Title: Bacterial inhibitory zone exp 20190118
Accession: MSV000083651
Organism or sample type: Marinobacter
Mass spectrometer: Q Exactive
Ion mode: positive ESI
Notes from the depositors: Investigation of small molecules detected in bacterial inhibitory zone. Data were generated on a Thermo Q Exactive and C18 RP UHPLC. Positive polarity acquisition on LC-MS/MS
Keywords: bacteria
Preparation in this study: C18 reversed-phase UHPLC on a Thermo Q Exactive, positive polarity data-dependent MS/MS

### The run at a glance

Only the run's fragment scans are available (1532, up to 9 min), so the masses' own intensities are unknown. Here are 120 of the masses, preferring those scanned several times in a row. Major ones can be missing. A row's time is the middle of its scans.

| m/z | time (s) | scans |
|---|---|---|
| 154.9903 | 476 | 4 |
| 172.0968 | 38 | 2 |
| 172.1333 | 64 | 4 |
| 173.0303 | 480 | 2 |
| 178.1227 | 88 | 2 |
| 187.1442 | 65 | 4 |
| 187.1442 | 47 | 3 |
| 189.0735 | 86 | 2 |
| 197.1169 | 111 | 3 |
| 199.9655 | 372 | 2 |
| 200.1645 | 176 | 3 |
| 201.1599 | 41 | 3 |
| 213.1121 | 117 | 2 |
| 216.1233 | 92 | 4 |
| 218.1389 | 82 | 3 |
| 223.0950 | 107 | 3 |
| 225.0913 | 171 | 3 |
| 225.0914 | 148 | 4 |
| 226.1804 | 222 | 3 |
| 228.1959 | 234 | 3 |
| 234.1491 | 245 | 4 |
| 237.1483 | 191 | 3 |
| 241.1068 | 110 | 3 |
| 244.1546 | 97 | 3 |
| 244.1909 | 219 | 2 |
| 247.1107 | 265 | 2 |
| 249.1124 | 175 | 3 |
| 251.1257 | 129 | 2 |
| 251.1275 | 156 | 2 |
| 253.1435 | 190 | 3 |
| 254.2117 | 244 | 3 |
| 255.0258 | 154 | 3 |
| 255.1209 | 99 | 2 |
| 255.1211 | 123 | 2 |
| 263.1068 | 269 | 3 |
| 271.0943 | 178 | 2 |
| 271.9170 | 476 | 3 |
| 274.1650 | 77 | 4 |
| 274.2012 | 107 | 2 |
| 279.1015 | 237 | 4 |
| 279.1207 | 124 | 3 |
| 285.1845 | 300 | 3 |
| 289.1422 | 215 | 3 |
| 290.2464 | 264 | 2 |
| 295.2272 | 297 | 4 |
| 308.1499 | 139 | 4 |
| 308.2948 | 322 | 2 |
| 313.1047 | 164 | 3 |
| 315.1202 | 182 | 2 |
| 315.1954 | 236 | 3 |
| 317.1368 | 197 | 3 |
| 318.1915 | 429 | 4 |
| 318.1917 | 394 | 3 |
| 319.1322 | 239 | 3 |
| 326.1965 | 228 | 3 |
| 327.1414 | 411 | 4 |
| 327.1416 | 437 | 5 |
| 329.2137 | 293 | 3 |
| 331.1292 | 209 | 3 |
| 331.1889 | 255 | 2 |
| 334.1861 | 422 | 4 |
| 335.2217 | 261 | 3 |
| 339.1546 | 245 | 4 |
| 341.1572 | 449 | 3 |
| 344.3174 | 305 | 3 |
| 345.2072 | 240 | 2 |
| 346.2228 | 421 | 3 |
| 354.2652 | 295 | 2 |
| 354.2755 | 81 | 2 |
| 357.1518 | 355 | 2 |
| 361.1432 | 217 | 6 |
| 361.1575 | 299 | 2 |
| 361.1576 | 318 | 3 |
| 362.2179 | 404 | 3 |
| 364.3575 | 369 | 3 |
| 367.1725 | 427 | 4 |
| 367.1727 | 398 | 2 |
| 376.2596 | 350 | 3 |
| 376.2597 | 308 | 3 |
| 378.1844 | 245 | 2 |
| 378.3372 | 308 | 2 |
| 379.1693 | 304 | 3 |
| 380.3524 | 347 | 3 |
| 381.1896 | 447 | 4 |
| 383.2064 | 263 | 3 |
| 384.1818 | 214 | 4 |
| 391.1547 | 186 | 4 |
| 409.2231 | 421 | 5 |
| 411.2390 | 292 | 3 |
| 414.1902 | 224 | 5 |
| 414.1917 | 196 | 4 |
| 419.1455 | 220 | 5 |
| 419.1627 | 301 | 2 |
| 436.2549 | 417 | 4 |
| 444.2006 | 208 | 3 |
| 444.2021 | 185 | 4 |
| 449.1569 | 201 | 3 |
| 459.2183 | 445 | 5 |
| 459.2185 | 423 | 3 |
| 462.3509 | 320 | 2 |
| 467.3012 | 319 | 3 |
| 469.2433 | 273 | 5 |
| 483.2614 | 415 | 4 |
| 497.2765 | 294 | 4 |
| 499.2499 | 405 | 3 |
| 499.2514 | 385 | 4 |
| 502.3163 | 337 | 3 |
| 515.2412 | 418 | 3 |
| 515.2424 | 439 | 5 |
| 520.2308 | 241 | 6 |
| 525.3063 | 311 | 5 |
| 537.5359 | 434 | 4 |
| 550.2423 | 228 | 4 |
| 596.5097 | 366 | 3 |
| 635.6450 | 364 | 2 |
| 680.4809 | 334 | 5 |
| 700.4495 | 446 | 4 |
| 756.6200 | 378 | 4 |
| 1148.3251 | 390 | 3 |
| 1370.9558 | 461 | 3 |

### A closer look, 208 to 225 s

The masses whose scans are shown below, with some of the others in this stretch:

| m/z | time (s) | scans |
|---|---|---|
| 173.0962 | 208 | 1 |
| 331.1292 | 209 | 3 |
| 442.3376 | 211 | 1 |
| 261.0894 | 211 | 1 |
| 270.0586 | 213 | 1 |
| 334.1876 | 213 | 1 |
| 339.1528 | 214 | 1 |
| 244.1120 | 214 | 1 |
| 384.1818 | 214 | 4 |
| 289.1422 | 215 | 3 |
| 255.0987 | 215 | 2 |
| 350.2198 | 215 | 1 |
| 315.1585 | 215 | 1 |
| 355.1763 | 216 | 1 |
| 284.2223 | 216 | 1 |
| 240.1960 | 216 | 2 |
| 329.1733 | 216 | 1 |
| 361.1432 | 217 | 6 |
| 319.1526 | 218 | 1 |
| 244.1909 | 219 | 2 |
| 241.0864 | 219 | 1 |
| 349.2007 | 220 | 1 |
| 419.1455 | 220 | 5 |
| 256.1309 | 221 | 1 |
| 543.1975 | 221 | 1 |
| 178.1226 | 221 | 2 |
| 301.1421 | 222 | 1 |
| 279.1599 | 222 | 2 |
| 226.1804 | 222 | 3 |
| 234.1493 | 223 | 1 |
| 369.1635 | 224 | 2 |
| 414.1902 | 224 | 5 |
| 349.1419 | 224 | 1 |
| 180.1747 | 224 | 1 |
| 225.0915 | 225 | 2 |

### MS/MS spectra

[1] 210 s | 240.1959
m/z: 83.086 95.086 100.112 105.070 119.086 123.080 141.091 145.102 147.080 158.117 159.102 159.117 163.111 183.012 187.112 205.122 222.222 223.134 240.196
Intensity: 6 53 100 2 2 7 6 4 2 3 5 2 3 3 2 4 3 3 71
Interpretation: Tentative composition C14H26NO2+.
Annotated peaks: 83.086 C6H11+; 95.086 C7H11+; 100.112 C6H14N+; 123.080 C8H11O+; 141.091 C8H13O2+ (loss of C6H13N); 145.102 C11H13+; 240.196 C14H26NO2+ precursor

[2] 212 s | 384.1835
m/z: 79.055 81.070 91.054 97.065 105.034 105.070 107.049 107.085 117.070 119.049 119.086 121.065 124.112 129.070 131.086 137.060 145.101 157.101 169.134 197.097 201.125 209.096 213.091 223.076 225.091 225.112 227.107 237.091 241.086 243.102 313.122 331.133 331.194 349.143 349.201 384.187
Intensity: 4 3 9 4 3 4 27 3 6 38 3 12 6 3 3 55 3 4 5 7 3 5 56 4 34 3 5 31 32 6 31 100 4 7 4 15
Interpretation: [M+NH4]+ of C22H22O5; a weak lead is 2,6-bis[[2-hydroxy-3-(hydroxymethyl)phenyl]methyl]phenol, OCc1cccc(Cc2cccc(Cc3cccc(CO)c3O)c2O)c1O or something close to it.
Possible structures for C22H22O5 [M+NH4]+ (probability): 0.27 2,6-bis[[2-hydroxy-3-(hydroxymethyl)phenyl]methyl]phenol, OCc1cccc(Cc2cccc(Cc3cccc(CO)c3O)c2O)c1O; 0.73 not listed
Annotated peaks: 91.054 C7H7+; 97.065 C6H9O+; 105.070 C8H9+; 107.049 C7H7O+; 117.070 C9H9+; 119.049 C8H7O+; 121.065 C8H9O+; 137.060 C8H9O2+; 197.097 C14H13O+; 209.096 C15H13O+; 213.091 C14H13O2+; 225.091 C15H13O2+; 227.107 C15H15O2+; 237.091 C16H13O2+; 241.086 C15H13O3+; 243.102 C15H15O3+; 313.122 C22H17O2+; 331.133 C22H19O3+ (loss of 2 H2O + NH3); 349.143 C22H21O4+ (loss of H2O + NH3)

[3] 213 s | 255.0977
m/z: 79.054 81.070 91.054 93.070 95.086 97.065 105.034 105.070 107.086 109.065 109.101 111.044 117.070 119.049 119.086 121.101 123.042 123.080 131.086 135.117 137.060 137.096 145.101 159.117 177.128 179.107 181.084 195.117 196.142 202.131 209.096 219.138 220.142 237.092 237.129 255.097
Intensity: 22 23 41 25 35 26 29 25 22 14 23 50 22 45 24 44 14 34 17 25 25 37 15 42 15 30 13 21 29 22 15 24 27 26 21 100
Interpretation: Fragments with one fitting formula: 159.117 C12H15+, 131.086 C10H11+, 121.101 C9H13+, 119.086 C9H11+, 105.070 C8H9+, 95.086 C7H11+, 93.070 C7H9+, 91.054 C7H7+, 81.070 C6H9+, 79.054 C6H7+. Candidate ion formulas, none certain: C11H15N2O5+ 0.44. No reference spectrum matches.

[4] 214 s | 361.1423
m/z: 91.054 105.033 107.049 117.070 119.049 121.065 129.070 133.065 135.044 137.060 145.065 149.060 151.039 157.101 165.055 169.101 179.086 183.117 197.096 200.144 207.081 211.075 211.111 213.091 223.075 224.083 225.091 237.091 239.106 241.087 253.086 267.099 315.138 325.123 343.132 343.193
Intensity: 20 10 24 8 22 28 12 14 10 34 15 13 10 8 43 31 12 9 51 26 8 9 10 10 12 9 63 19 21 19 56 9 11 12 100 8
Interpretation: Composition C23H21O4+; not identified further. May be an in-source fragment.
Annotated peaks: 91.054 C7H7+; 105.033 C7H5O+; 107.049 C7H7O+; 117.070 C9H9+; 119.049 C8H7O+; 121.065 C8H9O+; 129.070 C10H9+; 133.065 C9H9O+; 135.044 C8H7O2+; 137.060 C8H9O2+; 145.065 C10H9O+; 149.060 C9H9O2+; 151.039 C8H7O3+; 157.101 C12H13+; 165.055 C9H9O3+; 169.101 C13H13+; 179.086 C14H11+; 183.117 C14H15+; 197.096 C14H13O+; 207.081 C15H11O+; 211.075 C14H11O2+; 211.111 C15H15O+; 213.091 C14H13O2+; 223.075 C15H11O2+; 225.091 C15H13O2+; 237.091 C16H13O2+; 239.106 C16H15O2+; 241.087 C15H13O3+; 253.086 C16H13O3+; 315.138 C22H19O2+ (loss of CH2O2); 325.123 C23H17O2+ (loss of 2 H2O); 343.132 C23H19O3+ (loss of H2O)

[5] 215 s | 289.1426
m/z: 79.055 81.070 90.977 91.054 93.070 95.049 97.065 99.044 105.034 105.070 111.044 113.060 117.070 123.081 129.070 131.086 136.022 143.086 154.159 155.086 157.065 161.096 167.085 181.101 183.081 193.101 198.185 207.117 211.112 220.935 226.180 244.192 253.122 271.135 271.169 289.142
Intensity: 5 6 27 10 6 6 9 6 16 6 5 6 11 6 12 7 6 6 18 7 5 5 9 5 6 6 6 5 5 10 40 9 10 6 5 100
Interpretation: C17H21O4+; most likely C17H20O4 as [M+H]+. No structure assigned.
Annotated peaks: 79.055 C6H7+; 81.070 C6H9+; 91.054 C7H7+; 93.070 C7H9+; 95.049 C6H7O+; 97.065 C6H9O+; 99.044 C5H7O2+; 105.034 C7H5O+; 105.070 C8H9+; 111.044 C6H7O2+; 113.060 C6H9O2+; 117.070 C9H9+; 123.081 C8H11O+; 129.070 C10H9+; 131.086 C10H11+; 143.086 C11H11+; 155.086 C12H11+; 157.065 C11H9O+; 161.096 C11H13O+; 167.085 C13H11+; 181.101 C14H13+; 183.081 C13H11O+; 193.101 C15H13+; 207.117 C16H15+; 211.112 C15H15O+ (loss of C2H6O3); 253.122 C17H17O2+ (loss of 2 H2O); 271.135 C17H19O3+ (loss of H2O); 289.142 C17H21O4+ precursor

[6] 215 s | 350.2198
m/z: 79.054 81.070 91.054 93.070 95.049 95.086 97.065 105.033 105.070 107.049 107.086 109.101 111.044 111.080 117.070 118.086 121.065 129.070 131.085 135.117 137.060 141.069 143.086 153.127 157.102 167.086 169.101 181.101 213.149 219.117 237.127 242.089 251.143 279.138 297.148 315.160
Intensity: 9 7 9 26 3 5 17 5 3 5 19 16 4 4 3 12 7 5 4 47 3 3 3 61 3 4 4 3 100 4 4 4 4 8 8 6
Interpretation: C16H32NO7+; most likely C16H28O7 as [M+NH4]+. No structure assigned.
Annotated peaks: 79.054 C6H7+; 81.070 C6H9+; 91.054 C7H7+; 93.070 C7H9+; 95.086 C7H11+; 97.065 C6H9O+; 105.033 C7H5O+; 107.049 C7H7O+; 107.086 C8H11+; 109.101 C8H13+; 111.080 C7H11O+; 121.065 C8H9O+; 129.070 C10H9+; 135.117 C10H15+; 153.127 C10H17O+; 213.149 C12H21O3+

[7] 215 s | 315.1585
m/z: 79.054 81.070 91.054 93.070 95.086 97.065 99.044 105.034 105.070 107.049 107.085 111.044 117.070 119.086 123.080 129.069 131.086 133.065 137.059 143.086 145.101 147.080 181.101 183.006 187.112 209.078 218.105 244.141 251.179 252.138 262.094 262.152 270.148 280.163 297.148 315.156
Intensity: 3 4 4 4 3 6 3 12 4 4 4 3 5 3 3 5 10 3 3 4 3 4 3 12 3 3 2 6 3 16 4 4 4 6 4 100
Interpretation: Composition C19H23O4+; not identified further.
Annotated peaks: 79.054 C6H7+; 81.070 C6H9+; 91.054 C7H7+; 93.070 C7H9+; 95.086 C7H11+; 97.065 C6H9O+; 99.044 C5H7O2+; 105.034 C7H5O+; 105.070 C8H9+; 107.049 C7H7O+; 107.085 C8H11+; 111.044 C6H7O2+; 117.070 C9H9+; 119.086 C9H11+; 123.080 C8H11O+; 129.069 C10H9+; 131.086 C10H11+; 133.065 C9H9O+; 137.059 C8H9O2+; 143.086 C11H11+; 145.101 C11H13+; 147.080 C10H11O+; 181.101 C14H13+; 187.112 C13H15O+; 297.148 C19H21O3+ (loss of H2O); 315.156 C19H23O4+ precursor

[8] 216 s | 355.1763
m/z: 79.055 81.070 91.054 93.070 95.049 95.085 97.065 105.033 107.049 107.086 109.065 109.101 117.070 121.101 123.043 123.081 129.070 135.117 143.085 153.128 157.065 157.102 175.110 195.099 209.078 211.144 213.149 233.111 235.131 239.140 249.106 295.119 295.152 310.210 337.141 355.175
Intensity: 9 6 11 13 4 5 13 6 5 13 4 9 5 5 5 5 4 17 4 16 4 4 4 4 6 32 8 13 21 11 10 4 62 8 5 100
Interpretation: Appears at about the same time as scan 6, and together they fit one molecule, C16H28O7, as [M+NH4]+ there and [M+Na]+ here. That would make the ion C16H28NaO7+.
Annotated peaks: 79.055 C6H7+; 81.070 C6H9+; 91.054 C7H7+; 93.070 C7H9+; 95.049 C6H7O+; 95.085 C7H11+; 97.065 C6H9O+; 105.033 C7H5O+; 107.049 C7H7O+; 107.086 C8H11+; 109.065 C7H9O+; 109.101 C8H13+; 117.070 C9H9+; 121.101 C9H13+; 123.081 C8H11O+; 129.070 C10H9+; 135.117 C10H15+; 143.085 C11H11+; 153.128 C10H17O+; 157.065 C11H9O+; 157.102 C12H13+; 175.110 C10H16NaO+; 195.099 C9H16NaO3+; 209.078 C9H14NaO4+; 235.131 C12H20NaO3+; 295.152 C14H24NaO5+ (loss of C2H4O2); 355.175 C16H28NaO7+ precursor

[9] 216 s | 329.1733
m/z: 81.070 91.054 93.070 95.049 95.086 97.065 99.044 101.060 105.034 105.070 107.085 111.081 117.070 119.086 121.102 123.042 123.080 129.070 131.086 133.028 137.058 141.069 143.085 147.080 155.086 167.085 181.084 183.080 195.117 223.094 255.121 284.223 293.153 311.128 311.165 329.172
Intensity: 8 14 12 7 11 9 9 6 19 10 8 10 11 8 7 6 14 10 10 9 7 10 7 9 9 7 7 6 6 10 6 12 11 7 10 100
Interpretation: Tentative composition C20H25O4+.
Annotated peaks: 81.070 C6H9+; 91.054 C7H7+; 93.070 C7H9+; 95.049 C6H7O+; 95.086 C7H11+; 97.065 C6H9O+; 99.044 C5H7O2+; 101.060 C5H9O2+; 105.034 C7H5O+; 105.070 C8H9+; 107.085 C8H11+; 111.081 C7H11O+; 117.070 C9H9+; 119.086 C9H11+; 121.102 C9H13+; 123.080 C8H11O+; 129.070 C10H9+; 131.086 C10H11+; 133.028 C8H5O2+; 141.069 C11H9+; 143.085 C11H11+; 147.080 C10H11O+; 155.086 C12H11+; 167.085 C13H11+; 183.080 C13H11O+; 195.117 C15H15+; 293.153 C20H21O2+ (loss of 2 H2O); 311.165 C20H23O3+ (loss of H2O); 329.172 C20H25O4+ precursor

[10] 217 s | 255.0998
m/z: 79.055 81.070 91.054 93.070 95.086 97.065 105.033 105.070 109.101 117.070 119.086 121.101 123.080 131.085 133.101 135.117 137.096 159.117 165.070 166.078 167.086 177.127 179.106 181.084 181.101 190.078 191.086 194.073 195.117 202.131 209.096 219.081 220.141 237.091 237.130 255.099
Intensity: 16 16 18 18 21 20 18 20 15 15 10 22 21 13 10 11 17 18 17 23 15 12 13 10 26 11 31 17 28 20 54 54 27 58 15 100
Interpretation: Losses from the precursor: CH2O2 + H2O to 191.086, C2H2O3 to 181.101. Candidate ion formulas, none certain: C16H15O3+ 0.87. If C16H15O3+: peaks explained: 237.091 C16H13O2+, 219.081 C16H11O+, 209.096 C15H13O+, 191.086 C15H11+, 181.101 C14H13+, 167.086 C13H11+, 165.070 C13H9+, 131.085 C10H11+, 123.080 C8H11O+, 119.086 C9H11+, 117.070 C9H9+, 105.070 C8H9+, 105.033 C7H5O+, 97.065 C6H9O+, 93.070 C7H9+, 91.054 C7H7+, 81.070 C6H9+, 79.055 C6H7+. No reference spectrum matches.

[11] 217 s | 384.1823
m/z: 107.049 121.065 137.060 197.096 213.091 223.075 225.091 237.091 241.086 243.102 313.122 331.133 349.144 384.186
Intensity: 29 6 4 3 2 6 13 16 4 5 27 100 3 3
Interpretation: [M+NH4]+ of C22H22O5; a weak lead is 2,6-bis[[2-hydroxy-3-(hydroxymethyl)phenyl]methyl]phenol, OCc1cccc(Cc2cccc(Cc3cccc(CO)c3O)c2O)c1O or something close to it.
Possible structures for C22H22O5 [M+NH4]+ (probability): 0.41 2,6-bis[[2-hydroxy-3-(hydroxymethyl)phenyl]methyl]phenol, OCc1cccc(Cc2cccc(Cc3cccc(CO)c3O)c2O)c1O; 0.09 2,4-bis[[4-hydroxy-3-(hydroxymethyl)phenyl]methyl]phenol, OCc1cc(Cc2ccc(O)c(Cc3ccc(O)c(CO)c3)c2)ccc1O; 0.50 not listed
Annotated peaks: 107.049 C7H7O+; 121.065 C8H9O+; 137.060 C8H9O2+; 223.075 C15H11O2+; 225.091 C15H13O2+; 237.091 C16H13O2+; 243.102 C15H15O3+; 313.122 C22H17O2+; 331.133 C22H19O3+ (loss of 2 H2O + NH3)

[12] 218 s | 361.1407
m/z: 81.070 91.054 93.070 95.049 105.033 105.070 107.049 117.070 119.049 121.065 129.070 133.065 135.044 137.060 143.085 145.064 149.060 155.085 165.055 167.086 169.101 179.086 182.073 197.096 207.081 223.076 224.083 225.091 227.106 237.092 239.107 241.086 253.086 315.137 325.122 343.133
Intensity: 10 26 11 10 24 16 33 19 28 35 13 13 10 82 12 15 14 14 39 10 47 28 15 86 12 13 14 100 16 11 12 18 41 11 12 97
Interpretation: Composition C23H21O4+; not identified further. May be an in-source fragment.
Annotated peaks: 81.070 C6H9+; 91.054 C7H7+; 93.070 C7H9+; 95.049 C6H7O+; 105.033 C7H5O+; 105.070 C8H9+; 107.049 C7H7O+; 117.070 C9H9+; 119.049 C8H7O+; 121.065 C8H9O+; 129.070 C10H9+; 133.065 C9H9O+; 135.044 C8H7O2+; 137.060 C8H9O2+; 143.085 C11H11+; 145.064 C10H9O+; 149.060 C9H9O2+; 155.085 C12H11+; 165.055 C9H9O3+; 167.086 C13H11+; 169.101 C13H13+; 179.086 C14H11+; 197.096 C14H13O+; 207.081 C15H11O+; 223.076 C15H11O2+; 225.091 C15H13O2+; 227.106 C15H15O2+; 237.092 C16H13O2+; 239.107 C16H15O2+; 241.086 C15H13O3+; 253.086 C16H13O3+; 315.137 C22H19O2+ (loss of CH2O2); 325.122 C23H17O2+ (loss of 2 H2O); 343.133 C23H19O3+ (loss of H2O)

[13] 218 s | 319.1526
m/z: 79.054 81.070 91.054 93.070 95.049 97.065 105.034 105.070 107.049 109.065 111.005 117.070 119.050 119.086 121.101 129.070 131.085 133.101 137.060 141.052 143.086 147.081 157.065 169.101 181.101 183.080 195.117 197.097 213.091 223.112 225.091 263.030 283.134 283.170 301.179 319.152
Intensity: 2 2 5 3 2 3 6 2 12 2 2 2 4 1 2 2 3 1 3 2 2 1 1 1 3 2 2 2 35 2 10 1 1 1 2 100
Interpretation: Tentative composition C16H24NaO5+. Another ion of the same compound would help confirm this.
Annotated peaks: 79.054 C6H7+; 81.070 C6H9+; 91.054 C7H7+; 93.070 C7H9+; 95.049 C6H7O+; 97.065 C6H9O+; 105.034 C7H5O+; 105.070 C8H9+; 107.049 C7H7O+; 109.065 C7H9O+; 111.005 C3H4NaO3+; 117.070 C9H9+; 119.050 C8H7O+; 121.101 C9H13+; 129.070 C10H9+; 131.085 C10H11+; 137.060 C8H9O2+; 141.052 C5H10NaO3+; 143.086 C11H11+; 147.081 C10H11O+; 157.065 C11H9O+; 169.101 C13H13+; 181.101 C14H13+; 183.080 C13H11O+; 195.117 C15H15+; 197.097 C14H13O+; 213.091 C14H13O2+; 223.112 C16H15O+; 319.152 C16H24NaO5+ precursor

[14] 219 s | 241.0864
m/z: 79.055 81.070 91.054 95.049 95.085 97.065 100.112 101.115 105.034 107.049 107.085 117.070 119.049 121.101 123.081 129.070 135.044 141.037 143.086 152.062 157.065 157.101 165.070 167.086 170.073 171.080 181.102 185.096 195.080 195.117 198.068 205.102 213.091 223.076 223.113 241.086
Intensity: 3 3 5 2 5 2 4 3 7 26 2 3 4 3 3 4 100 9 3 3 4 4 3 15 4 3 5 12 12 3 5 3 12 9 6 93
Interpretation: Tentative composition C15H13O3+.
Annotated peaks: 91.054 C7H7+; 105.034 C7H5O+; 107.049 C7H7O+; 119.049 C8H7O+; 129.070 C10H9+; 135.044 C8H7O2+; 157.101 C12H13+ (loss of C3O3); 167.086 C13H11+ (loss of C2H2O3); 185.096 C13H13O+ (loss of C2O2); 195.080 C14H11O+ (loss of CH2O2); 213.091 C14H13O2+ (loss of CO); 223.076 C15H11O2+ (loss of H2O); 241.086 C15H13O3+ precursor

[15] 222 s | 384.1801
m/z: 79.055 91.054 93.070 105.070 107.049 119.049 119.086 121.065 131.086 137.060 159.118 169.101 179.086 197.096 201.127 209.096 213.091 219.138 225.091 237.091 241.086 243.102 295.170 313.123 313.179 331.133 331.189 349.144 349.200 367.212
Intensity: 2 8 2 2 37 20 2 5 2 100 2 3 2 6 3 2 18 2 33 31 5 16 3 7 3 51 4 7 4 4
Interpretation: [M+NH4]+ of C22H22O5; a weak lead is 2,6-bis[[2-hydroxy-3-(hydroxymethyl)phenyl]methyl]phenol, OCc1cccc(Cc2cccc(Cc3cccc(CO)c3O)c2O)c1O or something close to it.
Possible structures for C22H22O5 [M+NH4]+ (probability): 0.27 2,6-bis[[2-hydroxy-3-(hydroxymethyl)phenyl]methyl]phenol, OCc1cccc(Cc2cccc(Cc3cccc(CO)c3O)c2O)c1O; 0.73 not listed
Annotated peaks: 91.054 C7H7+; 107.049 C7H7O+; 119.049 C8H7O+; 121.065 C8H9O+; 137.060 C8H9O2+; 197.096 C14H13O+; 213.091 C14H13O2+; 225.091 C15H13O2+; 237.091 C16H13O2+; 241.086 C15H13O3+; 243.102 C15H15O3+; 313.123 C22H17O2+; 331.133 C22H19O3+ (loss of 2 H2O + NH3); 349.144 C22H21O4+ (loss of H2O + NH3)

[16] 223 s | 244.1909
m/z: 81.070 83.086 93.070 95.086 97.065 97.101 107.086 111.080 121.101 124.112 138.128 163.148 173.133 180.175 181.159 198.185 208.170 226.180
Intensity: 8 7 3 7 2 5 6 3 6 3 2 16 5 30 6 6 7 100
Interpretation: C13H26NO3+; most likely C13H25NO3 as [M+H]+. No structure assigned. Likely class: Fatty Acyls.
Possible structures for C13H25NO3 [M+H]+ (probability): 0.21 13-amino-13-oxotridecanoic acid, NC(=O)CCCCCCCCCCCC(=O)O (in silico); 0.79 not listed
Annotated peaks: 81.070 C6H9+; 83.086 C6H11+; 95.086 C7H11+; 97.101 C7H13+; 107.086 C8H11+; 121.101 C9H13+; 163.148 C12H19+; 173.133 C13H17+; 180.175 C12H22N+ (loss of CH2O2 + H2O); 181.159 C12H21O+ (loss of CH5NO2); 198.185 C12H24NO+ (loss of CH2O2); 208.170 C13H22NO+ (loss of 2 H2O); 226.180 C13H24NO2+ (loss of H2O)

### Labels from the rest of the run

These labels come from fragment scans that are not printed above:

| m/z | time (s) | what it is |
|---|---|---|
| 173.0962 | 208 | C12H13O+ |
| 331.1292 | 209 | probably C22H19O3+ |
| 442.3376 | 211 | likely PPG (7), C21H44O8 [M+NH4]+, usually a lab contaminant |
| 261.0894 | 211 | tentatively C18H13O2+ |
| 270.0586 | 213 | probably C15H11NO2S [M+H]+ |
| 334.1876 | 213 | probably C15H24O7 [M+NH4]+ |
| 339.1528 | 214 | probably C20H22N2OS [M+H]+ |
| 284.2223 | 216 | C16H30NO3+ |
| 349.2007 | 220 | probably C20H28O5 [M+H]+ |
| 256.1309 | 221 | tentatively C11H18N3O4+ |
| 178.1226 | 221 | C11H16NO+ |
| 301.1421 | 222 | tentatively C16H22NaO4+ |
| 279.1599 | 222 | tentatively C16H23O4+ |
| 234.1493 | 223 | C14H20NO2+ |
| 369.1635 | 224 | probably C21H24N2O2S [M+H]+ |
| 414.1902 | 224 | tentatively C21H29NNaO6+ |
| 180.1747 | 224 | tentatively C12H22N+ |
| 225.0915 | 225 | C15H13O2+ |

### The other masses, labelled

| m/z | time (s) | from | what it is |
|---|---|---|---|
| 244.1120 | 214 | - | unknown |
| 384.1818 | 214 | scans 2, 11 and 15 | tentatively 2,6-bis[[2-hydroxy-3-(hydroxymethyl)phenyl]methyl]phenol or an isomer, C22H22O5 [M+NH4]+ |
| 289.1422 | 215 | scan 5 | probably C17H20O4 [M+H]+ |
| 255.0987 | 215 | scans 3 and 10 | unknown |
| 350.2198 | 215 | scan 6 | probably C16H28O7 [M+NH4]+ |
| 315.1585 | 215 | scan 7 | C19H23O4+ |
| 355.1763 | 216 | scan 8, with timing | probably [M+Na]+ of the molecule that gives 350.2198 (C16H28O7) |
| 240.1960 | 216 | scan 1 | tentatively C14H26NO2+ |
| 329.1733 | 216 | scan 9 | tentatively C20H25O4+ |
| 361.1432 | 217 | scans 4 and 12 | C23H21O4+ |
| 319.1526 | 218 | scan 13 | tentatively C16H24NaO5+ |
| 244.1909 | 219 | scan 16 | probably C13H25NO3 [M+H]+ |
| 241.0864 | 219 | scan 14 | tentatively C15H13O3+ |
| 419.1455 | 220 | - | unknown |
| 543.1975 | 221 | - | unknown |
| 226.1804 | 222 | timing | probably [M+H-H2O]+ of the molecule that gives 244.1909 (C13H25NO3) |
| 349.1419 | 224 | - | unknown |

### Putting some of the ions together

- At 215 s, 2 masses probably come from one molecule, C16H28O7: 350.2198 [M+NH4]+ and 355.1763 [M+Na]+.
- At 219 s, 2 masses probably come from one molecule, C13H25NO3: 244.1909 [M+H]+ and 226.1804 [M+H-H2O]+.